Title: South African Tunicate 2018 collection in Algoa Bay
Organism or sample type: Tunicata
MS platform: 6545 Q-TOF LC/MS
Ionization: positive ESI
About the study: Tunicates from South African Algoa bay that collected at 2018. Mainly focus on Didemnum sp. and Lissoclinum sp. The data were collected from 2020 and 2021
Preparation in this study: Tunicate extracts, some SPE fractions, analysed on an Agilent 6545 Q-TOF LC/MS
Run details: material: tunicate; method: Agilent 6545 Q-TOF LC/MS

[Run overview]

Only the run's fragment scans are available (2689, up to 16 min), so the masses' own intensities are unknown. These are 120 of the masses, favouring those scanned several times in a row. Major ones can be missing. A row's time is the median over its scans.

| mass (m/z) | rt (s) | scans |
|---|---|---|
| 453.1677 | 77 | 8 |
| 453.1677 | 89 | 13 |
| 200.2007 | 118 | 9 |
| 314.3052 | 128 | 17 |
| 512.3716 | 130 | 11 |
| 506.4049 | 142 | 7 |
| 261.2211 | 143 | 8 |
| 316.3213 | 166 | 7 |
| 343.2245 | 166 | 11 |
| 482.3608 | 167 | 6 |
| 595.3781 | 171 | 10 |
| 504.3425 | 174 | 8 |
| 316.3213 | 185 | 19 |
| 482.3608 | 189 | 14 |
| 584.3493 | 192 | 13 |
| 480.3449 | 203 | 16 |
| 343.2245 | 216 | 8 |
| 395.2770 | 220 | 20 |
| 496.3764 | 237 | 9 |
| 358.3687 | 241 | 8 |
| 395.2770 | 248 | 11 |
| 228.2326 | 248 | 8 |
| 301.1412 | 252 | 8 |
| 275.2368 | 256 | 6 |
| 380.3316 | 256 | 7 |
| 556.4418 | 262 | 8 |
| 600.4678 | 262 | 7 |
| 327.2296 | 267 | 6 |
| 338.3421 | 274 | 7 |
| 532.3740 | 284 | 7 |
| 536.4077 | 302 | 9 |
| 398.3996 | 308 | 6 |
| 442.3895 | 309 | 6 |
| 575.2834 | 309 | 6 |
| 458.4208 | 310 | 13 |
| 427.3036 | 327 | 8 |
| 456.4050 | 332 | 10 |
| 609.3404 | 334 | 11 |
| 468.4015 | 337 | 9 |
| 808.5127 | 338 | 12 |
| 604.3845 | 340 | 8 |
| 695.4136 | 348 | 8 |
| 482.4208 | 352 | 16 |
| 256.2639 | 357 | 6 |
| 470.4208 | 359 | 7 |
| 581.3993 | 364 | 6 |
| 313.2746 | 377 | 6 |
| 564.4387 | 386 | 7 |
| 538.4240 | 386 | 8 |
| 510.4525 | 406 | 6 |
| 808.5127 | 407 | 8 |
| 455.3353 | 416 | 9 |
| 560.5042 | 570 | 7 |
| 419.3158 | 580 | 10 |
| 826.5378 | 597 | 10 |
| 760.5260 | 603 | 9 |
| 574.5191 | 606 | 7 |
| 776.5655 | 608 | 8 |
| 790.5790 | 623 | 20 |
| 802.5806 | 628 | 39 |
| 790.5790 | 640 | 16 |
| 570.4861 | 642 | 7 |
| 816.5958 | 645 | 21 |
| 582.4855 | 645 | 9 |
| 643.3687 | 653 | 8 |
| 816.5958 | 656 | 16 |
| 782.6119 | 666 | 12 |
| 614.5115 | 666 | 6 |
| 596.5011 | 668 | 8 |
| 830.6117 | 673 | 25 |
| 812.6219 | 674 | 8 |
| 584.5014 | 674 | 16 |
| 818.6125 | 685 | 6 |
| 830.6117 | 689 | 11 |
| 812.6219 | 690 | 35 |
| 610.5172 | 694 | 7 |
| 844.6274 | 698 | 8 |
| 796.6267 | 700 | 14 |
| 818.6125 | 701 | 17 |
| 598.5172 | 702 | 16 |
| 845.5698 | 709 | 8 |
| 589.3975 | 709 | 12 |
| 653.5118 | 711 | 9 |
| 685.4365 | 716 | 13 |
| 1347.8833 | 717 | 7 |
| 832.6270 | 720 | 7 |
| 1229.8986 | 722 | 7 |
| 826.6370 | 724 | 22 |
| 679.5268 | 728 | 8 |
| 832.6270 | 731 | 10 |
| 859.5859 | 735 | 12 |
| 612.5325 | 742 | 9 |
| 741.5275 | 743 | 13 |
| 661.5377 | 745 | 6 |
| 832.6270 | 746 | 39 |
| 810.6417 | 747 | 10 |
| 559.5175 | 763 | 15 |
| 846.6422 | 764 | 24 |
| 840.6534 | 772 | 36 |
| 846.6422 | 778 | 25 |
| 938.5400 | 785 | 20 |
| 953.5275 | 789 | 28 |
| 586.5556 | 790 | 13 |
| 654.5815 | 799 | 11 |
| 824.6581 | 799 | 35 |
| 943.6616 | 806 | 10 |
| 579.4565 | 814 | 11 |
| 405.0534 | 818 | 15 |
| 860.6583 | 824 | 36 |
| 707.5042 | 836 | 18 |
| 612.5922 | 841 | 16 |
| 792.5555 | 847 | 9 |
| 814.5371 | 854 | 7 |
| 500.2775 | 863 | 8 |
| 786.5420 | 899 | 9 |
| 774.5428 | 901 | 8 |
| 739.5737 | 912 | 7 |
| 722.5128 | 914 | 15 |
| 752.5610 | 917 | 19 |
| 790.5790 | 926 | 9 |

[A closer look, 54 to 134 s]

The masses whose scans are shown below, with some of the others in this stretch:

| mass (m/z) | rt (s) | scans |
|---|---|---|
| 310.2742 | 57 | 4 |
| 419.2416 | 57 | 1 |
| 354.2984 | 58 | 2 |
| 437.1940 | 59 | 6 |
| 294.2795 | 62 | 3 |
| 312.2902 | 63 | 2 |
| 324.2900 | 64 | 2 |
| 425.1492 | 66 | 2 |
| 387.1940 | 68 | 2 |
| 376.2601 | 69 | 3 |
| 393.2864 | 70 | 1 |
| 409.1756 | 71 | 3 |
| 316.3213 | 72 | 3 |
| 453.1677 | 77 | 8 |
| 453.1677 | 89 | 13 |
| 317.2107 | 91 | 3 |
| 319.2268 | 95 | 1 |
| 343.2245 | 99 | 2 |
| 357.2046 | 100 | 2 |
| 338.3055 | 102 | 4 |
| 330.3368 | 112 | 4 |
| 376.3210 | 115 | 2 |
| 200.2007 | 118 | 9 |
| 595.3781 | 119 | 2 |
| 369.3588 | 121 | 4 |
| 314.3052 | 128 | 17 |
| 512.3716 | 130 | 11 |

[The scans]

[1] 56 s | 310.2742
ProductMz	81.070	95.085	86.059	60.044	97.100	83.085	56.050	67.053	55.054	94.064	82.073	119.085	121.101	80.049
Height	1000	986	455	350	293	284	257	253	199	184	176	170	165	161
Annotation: Ion formula C19H36NO2+; adduct and structure open.
Assigned peaks: 55.054 = C4H7+ | 56.050 = C3H6N+ | 60.044 = C2H6NO+ | 67.053 = C5H7+ | 80.049 = C5H6N+ | 81.070 = C6H9+ | 83.085 = C6H11+ | 95.085 = C7H11+ | 119.085 = C9H11+ | 121.101 = C9H13+ (C10H23NO2 lost)

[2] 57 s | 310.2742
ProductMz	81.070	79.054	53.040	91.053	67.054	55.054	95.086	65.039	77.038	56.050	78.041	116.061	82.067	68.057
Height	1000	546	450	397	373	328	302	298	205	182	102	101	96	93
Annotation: Ion formula C19H36NO2+; adduct and structure open.
Assigned peaks: 53.040 = C4H5+ | 55.054 = C4H7+ | 56.050 = C3H6N+ | 65.039 = C5H5+ | 67.054 = C5H7+ | 77.038 = C6H5+ | 79.054 = C6H7+ | 81.070 = C6H9+ | 91.053 = C7H7+ | 95.086 = C7H11+

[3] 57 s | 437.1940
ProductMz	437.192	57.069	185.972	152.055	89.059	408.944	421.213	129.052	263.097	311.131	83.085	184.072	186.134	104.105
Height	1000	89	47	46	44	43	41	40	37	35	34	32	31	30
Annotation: Fragments with one fitting formula: 89.059 C4H9O2+, 83.085 C6H11+. Formula: undetermined. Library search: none.

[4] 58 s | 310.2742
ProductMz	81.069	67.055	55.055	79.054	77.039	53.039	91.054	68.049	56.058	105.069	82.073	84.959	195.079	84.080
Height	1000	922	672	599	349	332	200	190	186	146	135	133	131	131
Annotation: Ion formula C19H36NO2+; adduct and structure open.
Assigned peaks: 53.039 = C4H5+ | 55.055 = C4H7+ | 67.055 = C5H7+ | 68.049 = C4H6N+ | 77.039 = C6H5+ | 79.054 = C6H7+ | 81.069 = C6H9+ | 84.080 = C5H10N+ | 91.054 = C7H7+ | 105.069 = C8H9+

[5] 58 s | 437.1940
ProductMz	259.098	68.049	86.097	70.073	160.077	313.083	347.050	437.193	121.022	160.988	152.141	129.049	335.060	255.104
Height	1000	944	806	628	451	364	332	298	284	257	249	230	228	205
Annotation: Fragments with one fitting formula: 86.097 C5H12N+, 68.049 C4H6N+. Formula: undetermined. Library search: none.

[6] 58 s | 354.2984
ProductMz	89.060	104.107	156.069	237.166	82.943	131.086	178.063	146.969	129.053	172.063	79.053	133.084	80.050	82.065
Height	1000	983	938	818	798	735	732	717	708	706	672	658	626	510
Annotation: Best ion formula, uncertain: C19H41NNaO3+. Another ion of the same compound would help confirm this.

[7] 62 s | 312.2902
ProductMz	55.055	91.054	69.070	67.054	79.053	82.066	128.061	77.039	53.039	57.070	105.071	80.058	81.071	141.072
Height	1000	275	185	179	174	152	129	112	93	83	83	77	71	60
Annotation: Best ion formula, uncertain: C19H38NO2+.
Assigned peaks: 53.039 = C4H5+ | 55.055 = C4H7+ | 57.070 = C4H9+ | 67.054 = C5H7+ | 69.070 = C5H9+ | 77.039 = C6H5+ | 79.053 = C6H7+ | 81.071 = C6H9+ | 82.066 = C5H8N+ | 91.054 = C7H7+ | 105.071 = C8H9+

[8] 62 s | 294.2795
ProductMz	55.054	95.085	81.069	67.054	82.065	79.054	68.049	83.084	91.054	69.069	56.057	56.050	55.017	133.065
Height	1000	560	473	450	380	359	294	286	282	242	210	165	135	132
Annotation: Best ion formula, uncertain: C19H36NO+.
Assigned peaks: 55.017 = C3H3O+ | 55.054 = C4H7+ | 56.050 = C3H6N+ | 67.054 = C5H7+ | 68.049 = C4H6N+ | 69.069 = C5H9+ | 79.054 = C6H7+ | 82.065 = C5H8N+ | 91.054 = C7H7+ | 95.085 = C7H11+ (C12H25NO lost)

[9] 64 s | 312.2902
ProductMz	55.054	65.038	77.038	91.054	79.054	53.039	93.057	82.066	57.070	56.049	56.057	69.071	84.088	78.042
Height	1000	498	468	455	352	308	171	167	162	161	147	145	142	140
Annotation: Ion formula C19H38NO2+; adduct and structure open.
Assigned peaks: 53.039 = C4H5+ | 55.054 = C4H7+ | 57.070 = C4H9+ | 65.038 = C5H5+ | 77.038 = C6H5+ | 79.054 = C6H7+ | 91.054 = C7H7+

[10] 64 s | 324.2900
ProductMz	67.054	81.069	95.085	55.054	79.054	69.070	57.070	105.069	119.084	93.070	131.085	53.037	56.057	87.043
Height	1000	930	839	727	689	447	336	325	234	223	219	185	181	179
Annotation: Ion formula C20H38NO2+; adduct and structure open.
Assigned peaks: 55.054 = C4H7+ | 57.070 = C4H9+ | 67.054 = C5H7+ | 69.070 = C5H9+ | 79.054 = C6H7+ | 81.069 = C6H9+ | 93.070 = C7H9+ | 95.085 = C7H11+ | 131.085 = C10H11+

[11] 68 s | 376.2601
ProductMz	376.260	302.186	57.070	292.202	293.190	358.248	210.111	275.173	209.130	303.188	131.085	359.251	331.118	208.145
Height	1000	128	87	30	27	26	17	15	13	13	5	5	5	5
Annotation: Ion formula C21H34N3O3+; adduct and structure open. Class: Benzene and substituted derivatives.
Assigned peaks: 57.070 = C4H9+ | 131.085 = C10H11+ | 208.145 = C11H18N3O+ (C10H16O2 lost) | 292.202 = C16H26N3O2+ (C5H8O lost) | 302.186 = C17H24N3O2+ (C4H10O lost) | 358.248 = C21H32N3O2+ (H2O lost) | 376.260 = C21H34N3O3+ precursor

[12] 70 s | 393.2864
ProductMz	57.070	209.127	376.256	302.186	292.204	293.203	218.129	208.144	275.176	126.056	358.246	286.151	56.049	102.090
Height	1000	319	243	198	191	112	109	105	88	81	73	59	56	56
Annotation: Tentatively CC(C)(C)C(=O)Nc1cc(NC(=O)C(C)(C)C)cc(NC(=O)C(C)(C)C)c1 (C21H33N3O3, [M+NH4]+).
Assigned peaks: 56.049 = C3H6N+ | 57.070 = C4H9+ | 126.056 = C6H8NO2+ | 208.144 = C11H18N3O+ (C10H19NO2 lost) | 209.127 = C11H17N2O2+ (C10H20N2O lost) | 218.129 = C12H16N3O+ (C9H21NO2 lost) | 275.176 = C16H23N2O2+ (C5H14N2O lost) | 292.204 = C18H28O3+• | 302.186 = C19H26O3+•
Chance of each structure for C21H33N3O3 [M+NH4]+: 68% CC(C)(C)C(=O)Nc1cc(NC(=O)C(C)(C)C)cc(NC(=O)C(C)(C)C)c1 | 4% CC(C)(C)C(=O)Nc1cccc(NC(=O)C(C)(C)C)c1NC(=O)C(C)(C)C | 28% something else

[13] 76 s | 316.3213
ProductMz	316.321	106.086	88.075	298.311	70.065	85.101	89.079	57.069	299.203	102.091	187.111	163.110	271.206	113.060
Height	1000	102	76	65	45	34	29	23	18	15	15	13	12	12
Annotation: Likely formula C19H41NO2 ([M+H]+, ion C19H42NO2+).
Assigned peaks: 57.069 = C4H9+ | 70.065 = C4H8N+ | 85.101 = C6H13+ | 88.075 = C4H10NO+ | 102.091 = C5H12NO+ | 106.086 = C4H12NO2+ | 298.311 = C19H40NO+ (H2O lost) | 316.321 = C19H42NO2+ precursor
Chance of each structure: 38% 2-[2-hydroxyethyl(pentadecyl)amino]ethanol, CCCCCCCCCCCCCCCN(CCO)CCO as [M+H]+ | 9% FA 19:0, CCCCCCCCCCCCCCCCCCC(=O)O as [M+NH4]+ | 7% Methyl stearate, CCCCCCCCCCCCCCCCCC(=O)OC as [M+NH4]+ | 46% something else

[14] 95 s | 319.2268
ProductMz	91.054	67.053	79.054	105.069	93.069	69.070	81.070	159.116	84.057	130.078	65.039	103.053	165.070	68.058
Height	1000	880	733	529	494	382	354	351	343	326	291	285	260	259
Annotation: Likely formula C20H30O3 ([M+H]+, ion C20H31O3+).
Assigned peaks: 65.039 = C5H5+ | 67.053 = C5H7+ | 69.070 = C5H9+ | 79.054 = C6H7+ | 81.070 = C6H9+ | 91.054 = C7H7+ | 93.069 = C7H9+ | 103.053 = C8H7+ | 105.069 = C8H9+ | 130.078 = C10H10+• | 165.070 = C13H9+

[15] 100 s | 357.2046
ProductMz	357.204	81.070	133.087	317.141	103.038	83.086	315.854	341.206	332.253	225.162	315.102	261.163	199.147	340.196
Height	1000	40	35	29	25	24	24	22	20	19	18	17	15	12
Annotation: Best ion formula, uncertain: C20H30NaO4+. A better scan would help confirm this.

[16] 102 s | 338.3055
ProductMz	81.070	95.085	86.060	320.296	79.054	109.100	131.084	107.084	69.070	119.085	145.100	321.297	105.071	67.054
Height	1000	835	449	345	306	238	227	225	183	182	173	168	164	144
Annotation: Likely formula C21H39NO2 ([M+H]+, ion C21H40NO2+).
Assigned peaks: 67.054 = C5H7+ | 69.070 = C5H9+ | 79.054 = C6H7+ | 81.070 = C6H9+ | 86.060 = C4H8NO+ | 95.085 = C7H11+ | 109.100 = C8H13+ | 119.085 = C9H11+ | 320.296 = C21H38NO+ (H2O lost)

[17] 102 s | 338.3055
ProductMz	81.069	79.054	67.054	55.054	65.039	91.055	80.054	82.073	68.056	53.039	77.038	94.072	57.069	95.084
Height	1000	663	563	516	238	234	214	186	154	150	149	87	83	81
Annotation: Ion formula C21H40NO2+; adduct and structure open.
Assigned peaks: 53.039 = C4H5+ | 55.054 = C4H7+ | 65.039 = C5H5+ | 67.054 = C5H7+ | 77.038 = C6H5+ | 79.054 = C6H7+ | 81.069 = C6H9+ | 91.055 = C7H7+

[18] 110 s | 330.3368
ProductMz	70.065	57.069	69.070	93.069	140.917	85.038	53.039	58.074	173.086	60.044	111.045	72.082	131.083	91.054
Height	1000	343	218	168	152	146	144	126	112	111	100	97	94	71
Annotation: Ion formula C20H44NO2+; adduct and structure open. Class: Fatty Acyls.
Assigned peaks: 53.039 = C4H5+ | 57.069 = C4H9+ | 69.070 = C5H9+ | 93.069 = C7H9+

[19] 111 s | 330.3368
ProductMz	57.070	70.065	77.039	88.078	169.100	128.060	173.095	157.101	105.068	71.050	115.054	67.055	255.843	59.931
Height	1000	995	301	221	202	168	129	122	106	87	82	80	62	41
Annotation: Ion formula C20H44NO2+; adduct and structure open. Class: Fatty Acyls.
Assigned peaks: 57.070 = C4H9+ | 67.055 = C5H7+ | 71.050 = C4H7O+

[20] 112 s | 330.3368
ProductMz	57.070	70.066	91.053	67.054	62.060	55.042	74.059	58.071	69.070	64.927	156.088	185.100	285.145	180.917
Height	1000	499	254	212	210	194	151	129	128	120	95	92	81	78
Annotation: Ion formula C20H44NO2+; adduct and structure open. Class: Fatty Acyls.
Assigned peaks: 57.070 = C4H9+ | 67.054 = C5H7+ | 69.070 = C5H9+

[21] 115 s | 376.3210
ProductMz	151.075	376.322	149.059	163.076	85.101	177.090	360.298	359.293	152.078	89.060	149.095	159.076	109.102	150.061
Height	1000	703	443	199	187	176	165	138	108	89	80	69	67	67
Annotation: Ion formula C24H42NO2+; adduct and structure open.
Assigned peaks: 85.101 = C6H13+ | 109.102 = C8H13+ | 149.059 = C9H9O2+ | 151.075 = C9H11O2+ | 163.076 = C10H11O2+ | 177.090 = C11H13O2+ (C13H29N lost) | 359.293 = C24H39O2+ (NH3 lost) | 376.322 = C24H42NO2+ precursor

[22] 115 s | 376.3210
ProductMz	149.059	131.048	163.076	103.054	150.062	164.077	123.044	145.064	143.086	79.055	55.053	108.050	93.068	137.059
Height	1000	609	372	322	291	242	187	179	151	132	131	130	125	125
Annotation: Ion formula C24H42NO2+; adduct and structure open.
Assigned peaks: 55.053 = C4H7+ | 79.055 = C6H7+ | 103.054 = C8H7+ | 123.044 = C7H7O2+ | 131.048 = C9H7O+ | 137.059 = C8H9O2+ | 143.086 = C11H11+ | 145.064 = C10H9O+ | 149.059 = C9H9O2+ | 163.076 = C10H11O2+

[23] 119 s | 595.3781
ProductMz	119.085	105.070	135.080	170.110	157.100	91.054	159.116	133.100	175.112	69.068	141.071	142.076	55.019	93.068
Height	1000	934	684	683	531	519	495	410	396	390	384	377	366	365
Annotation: Fragments with one fitting formula: 159.116 C12H15+, 119.085 C9H11+, 105.070 C8H9+, 91.054 C7H7+. Formula: undetermined. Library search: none.

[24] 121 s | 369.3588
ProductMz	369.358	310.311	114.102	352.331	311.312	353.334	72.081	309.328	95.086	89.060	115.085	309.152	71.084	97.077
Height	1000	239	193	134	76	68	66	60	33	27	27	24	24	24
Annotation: Likely formula C21H44N4O ([M+H]+, ion C21H45N4O+). A better scan would help confirm this.
Assigned peaks: 72.081 = C4H10N+ | 95.086 = C7H11+ | 97.077 = C5H9N2+ | 114.102 = C5H12N3+ | 310.311 = C20H40NO+ (CH5N3 lost) | 352.331 = C21H42N3O+ (NH3 lost) | 369.358 = C21H45N4O+ precursor
Chance of each structure for C21H44N4O [M+H]+: 17% N-[4-(diaminomethylideneamino)butyl]hexadecanamide, CCCCCCCCCCCCCCCC(=O)NCCCCN=C(N)N | 83% something else

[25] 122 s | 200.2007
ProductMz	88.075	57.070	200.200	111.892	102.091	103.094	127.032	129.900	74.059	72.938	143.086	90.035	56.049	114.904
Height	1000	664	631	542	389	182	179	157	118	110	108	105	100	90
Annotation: Likely formula C12H25NO ([M+H]+, ion C12H26NO+).
Assigned peaks: 56.049 = C3H6N+ (C9H20O lost) | 57.070 = C4H9+ (C8H17NO lost) | 74.059 = C3H8NO+ (C9H18 lost) | 88.075 = C4H10NO+ (C8H16 lost) | 102.091 = C5H12NO+ (C7H14 lost) | 200.200 = C12H26NO+ precursor
Chance of each structure for C12H25NO [M+H]+: 38% Dodecanamide, CCCCCCCCCCCC(N)=O | 62% something else

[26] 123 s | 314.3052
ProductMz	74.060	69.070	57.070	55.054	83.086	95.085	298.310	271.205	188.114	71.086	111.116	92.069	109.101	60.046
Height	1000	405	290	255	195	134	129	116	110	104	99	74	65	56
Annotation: Ion formula C19H40NO2+; adduct and structure open.
Assigned peaks: 55.054 = C4H7+ | 57.070 = C4H9+ | 69.070 = C5H9+ | 71.086 = C5H11+ | 74.060 = C3H8NO+ | 83.086 = C6H11+ | 95.085 = C7H11+ | 109.101 = C8H13+

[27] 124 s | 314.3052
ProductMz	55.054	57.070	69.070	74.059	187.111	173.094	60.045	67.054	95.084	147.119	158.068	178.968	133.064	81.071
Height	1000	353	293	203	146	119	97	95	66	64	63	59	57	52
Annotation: Ion formula C19H40NO2+; adduct and structure open.
Assigned peaks: 55.054 = C4H7+ | 57.070 = C4H9+ | 60.045 = C2H6NO+ | 67.054 = C5H7+ | 69.070 = C5H9+ | 74.059 = C3H8NO+ | 81.071 = C6H9+

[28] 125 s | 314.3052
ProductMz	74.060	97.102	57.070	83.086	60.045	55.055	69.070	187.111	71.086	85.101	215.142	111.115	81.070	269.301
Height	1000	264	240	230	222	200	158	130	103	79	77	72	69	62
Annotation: Ion formula C19H40NO2+; adduct and structure open.
Assigned peaks: 55.055 = C4H7+ | 57.070 = C4H9+ | 60.045 = C2H6NO+ | 69.070 = C5H9+ | 71.086 = C5H11+ | 74.060 = C3H8NO+ | 81.070 = C6H9+ | 83.086 = C6H11+ | 85.101 = C6H13+ | 97.102 = C7H13+

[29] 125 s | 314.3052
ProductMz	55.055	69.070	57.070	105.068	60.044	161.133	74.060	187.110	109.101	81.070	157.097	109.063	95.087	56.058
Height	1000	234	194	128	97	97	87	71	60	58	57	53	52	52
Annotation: Ion formula C19H40NO2+; adduct and structure open.
Assigned peaks: 55.055 = C4H7+ | 57.070 = C4H9+ | 60.044 = C2H6NO+ | 69.070 = C5H9+ | 74.060 = C3H8NO+ | 81.070 = C6H9+ | 109.101 = C8H13+ | 161.133 = C12H17+

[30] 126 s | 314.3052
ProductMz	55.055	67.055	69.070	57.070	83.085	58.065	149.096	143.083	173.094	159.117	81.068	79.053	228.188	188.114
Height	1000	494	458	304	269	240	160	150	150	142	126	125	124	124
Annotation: Ion formula C19H40NO2+; adduct and structure open.
Assigned peaks: 55.055 = C4H7+ | 57.070 = C4H9+ | 67.055 = C5H7+ | 69.070 = C5H9+ | 79.053 = C6H7+ | 83.085 = C6H11+

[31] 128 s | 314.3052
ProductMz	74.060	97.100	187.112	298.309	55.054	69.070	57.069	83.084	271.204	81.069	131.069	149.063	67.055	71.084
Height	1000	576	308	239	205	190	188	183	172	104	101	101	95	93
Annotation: Ion formula C19H40NO2+; adduct and structure open.
Assigned peaks: 55.054 = C4H7+ | 57.069 = C4H9+ | 67.055 = C5H7+ | 69.070 = C5H9+ | 74.060 = C3H8NO+ | 81.069 = C6H9+ | 97.100 = C7H13+

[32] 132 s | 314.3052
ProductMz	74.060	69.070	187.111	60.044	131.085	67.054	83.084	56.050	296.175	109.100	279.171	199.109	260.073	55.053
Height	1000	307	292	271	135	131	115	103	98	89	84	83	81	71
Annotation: Best ion formula, uncertain: C19H40NO2+.
Assigned peaks: 55.053 = C4H7+ | 56.050 = C3H6N+ | 60.044 = C2H6NO+ | 67.054 = C5H7+ | 69.070 = C5H9+ | 74.060 = C3H8NO+
Chance of each structure for C19H39NO2 [M+H]+: 6% 1-amino-3-[(E)-hexadec-7-enoxy]propan-2-ol, CCCCCCCCC=CCCCCCCOCC(O)CN | 94% something else

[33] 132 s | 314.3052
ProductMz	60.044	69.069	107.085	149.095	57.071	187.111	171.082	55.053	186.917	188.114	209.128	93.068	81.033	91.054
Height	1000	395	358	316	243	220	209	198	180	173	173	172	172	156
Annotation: Best ion formula, uncertain: C19H40NO2+.

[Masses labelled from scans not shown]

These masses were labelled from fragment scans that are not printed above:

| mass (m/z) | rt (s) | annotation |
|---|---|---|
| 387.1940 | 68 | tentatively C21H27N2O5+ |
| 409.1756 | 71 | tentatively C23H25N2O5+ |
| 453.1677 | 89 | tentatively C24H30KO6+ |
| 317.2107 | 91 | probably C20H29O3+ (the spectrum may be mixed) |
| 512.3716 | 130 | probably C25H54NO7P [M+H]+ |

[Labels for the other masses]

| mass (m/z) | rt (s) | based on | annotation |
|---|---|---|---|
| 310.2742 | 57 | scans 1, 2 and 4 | C19H36NO2+ |
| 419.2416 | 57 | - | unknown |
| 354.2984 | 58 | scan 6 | tentatively C19H41NNaO3+ |
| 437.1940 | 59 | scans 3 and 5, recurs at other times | unknown (perhaps background, or a peak's tail) |
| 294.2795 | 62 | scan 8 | tentatively C19H36NO+ |
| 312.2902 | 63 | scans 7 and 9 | tentatively C19H38NO2+ |
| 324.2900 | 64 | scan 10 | C20H38NO2+ |
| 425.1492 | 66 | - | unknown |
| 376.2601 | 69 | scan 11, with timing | probably [M+H]+ of the molecule that gives 393.2864 (C21H33N3O3), usually a lab contaminant |
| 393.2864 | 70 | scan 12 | tentatively CC(C)(C)C(=O)Nc1cc(NC(=O)C(C)(C)C)cc(NC(=O)C(C)(C)C)c1, C21H33N3O3 [M+NH4]+, usually a lab contaminant |
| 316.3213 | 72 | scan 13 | probably C19H41NO2 [M+H]+ |
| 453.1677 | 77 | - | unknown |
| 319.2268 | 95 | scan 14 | probably C20H30O3 [M+H]+ |
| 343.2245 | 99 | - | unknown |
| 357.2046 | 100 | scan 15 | tentatively C20H30NaO4+ |
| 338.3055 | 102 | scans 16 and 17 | probably C21H39NO2 [M+H]+ |
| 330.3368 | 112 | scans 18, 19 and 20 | C20H44NO2+ |
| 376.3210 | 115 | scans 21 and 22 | C24H42NO2+ |
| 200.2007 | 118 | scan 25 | probably C12H25NO [M+H]+ |
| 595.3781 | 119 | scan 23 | unknown |
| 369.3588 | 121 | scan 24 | probably C21H44N4O [M+H]+ |
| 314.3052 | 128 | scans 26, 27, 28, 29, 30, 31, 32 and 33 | C19H40NO2+ |

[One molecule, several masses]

- At 70 s, 2 masses probably come from one molecule, tentatively CC(C)(C)C(=O)Nc1cc(NC(=O)C(C)(C)C)cc(NC(=O)C(C)(C)C)c1 (C21H33N3O3), usually a lab contaminant: 393.2864 [M+NH4]+ and 376.2601 [M+H]+.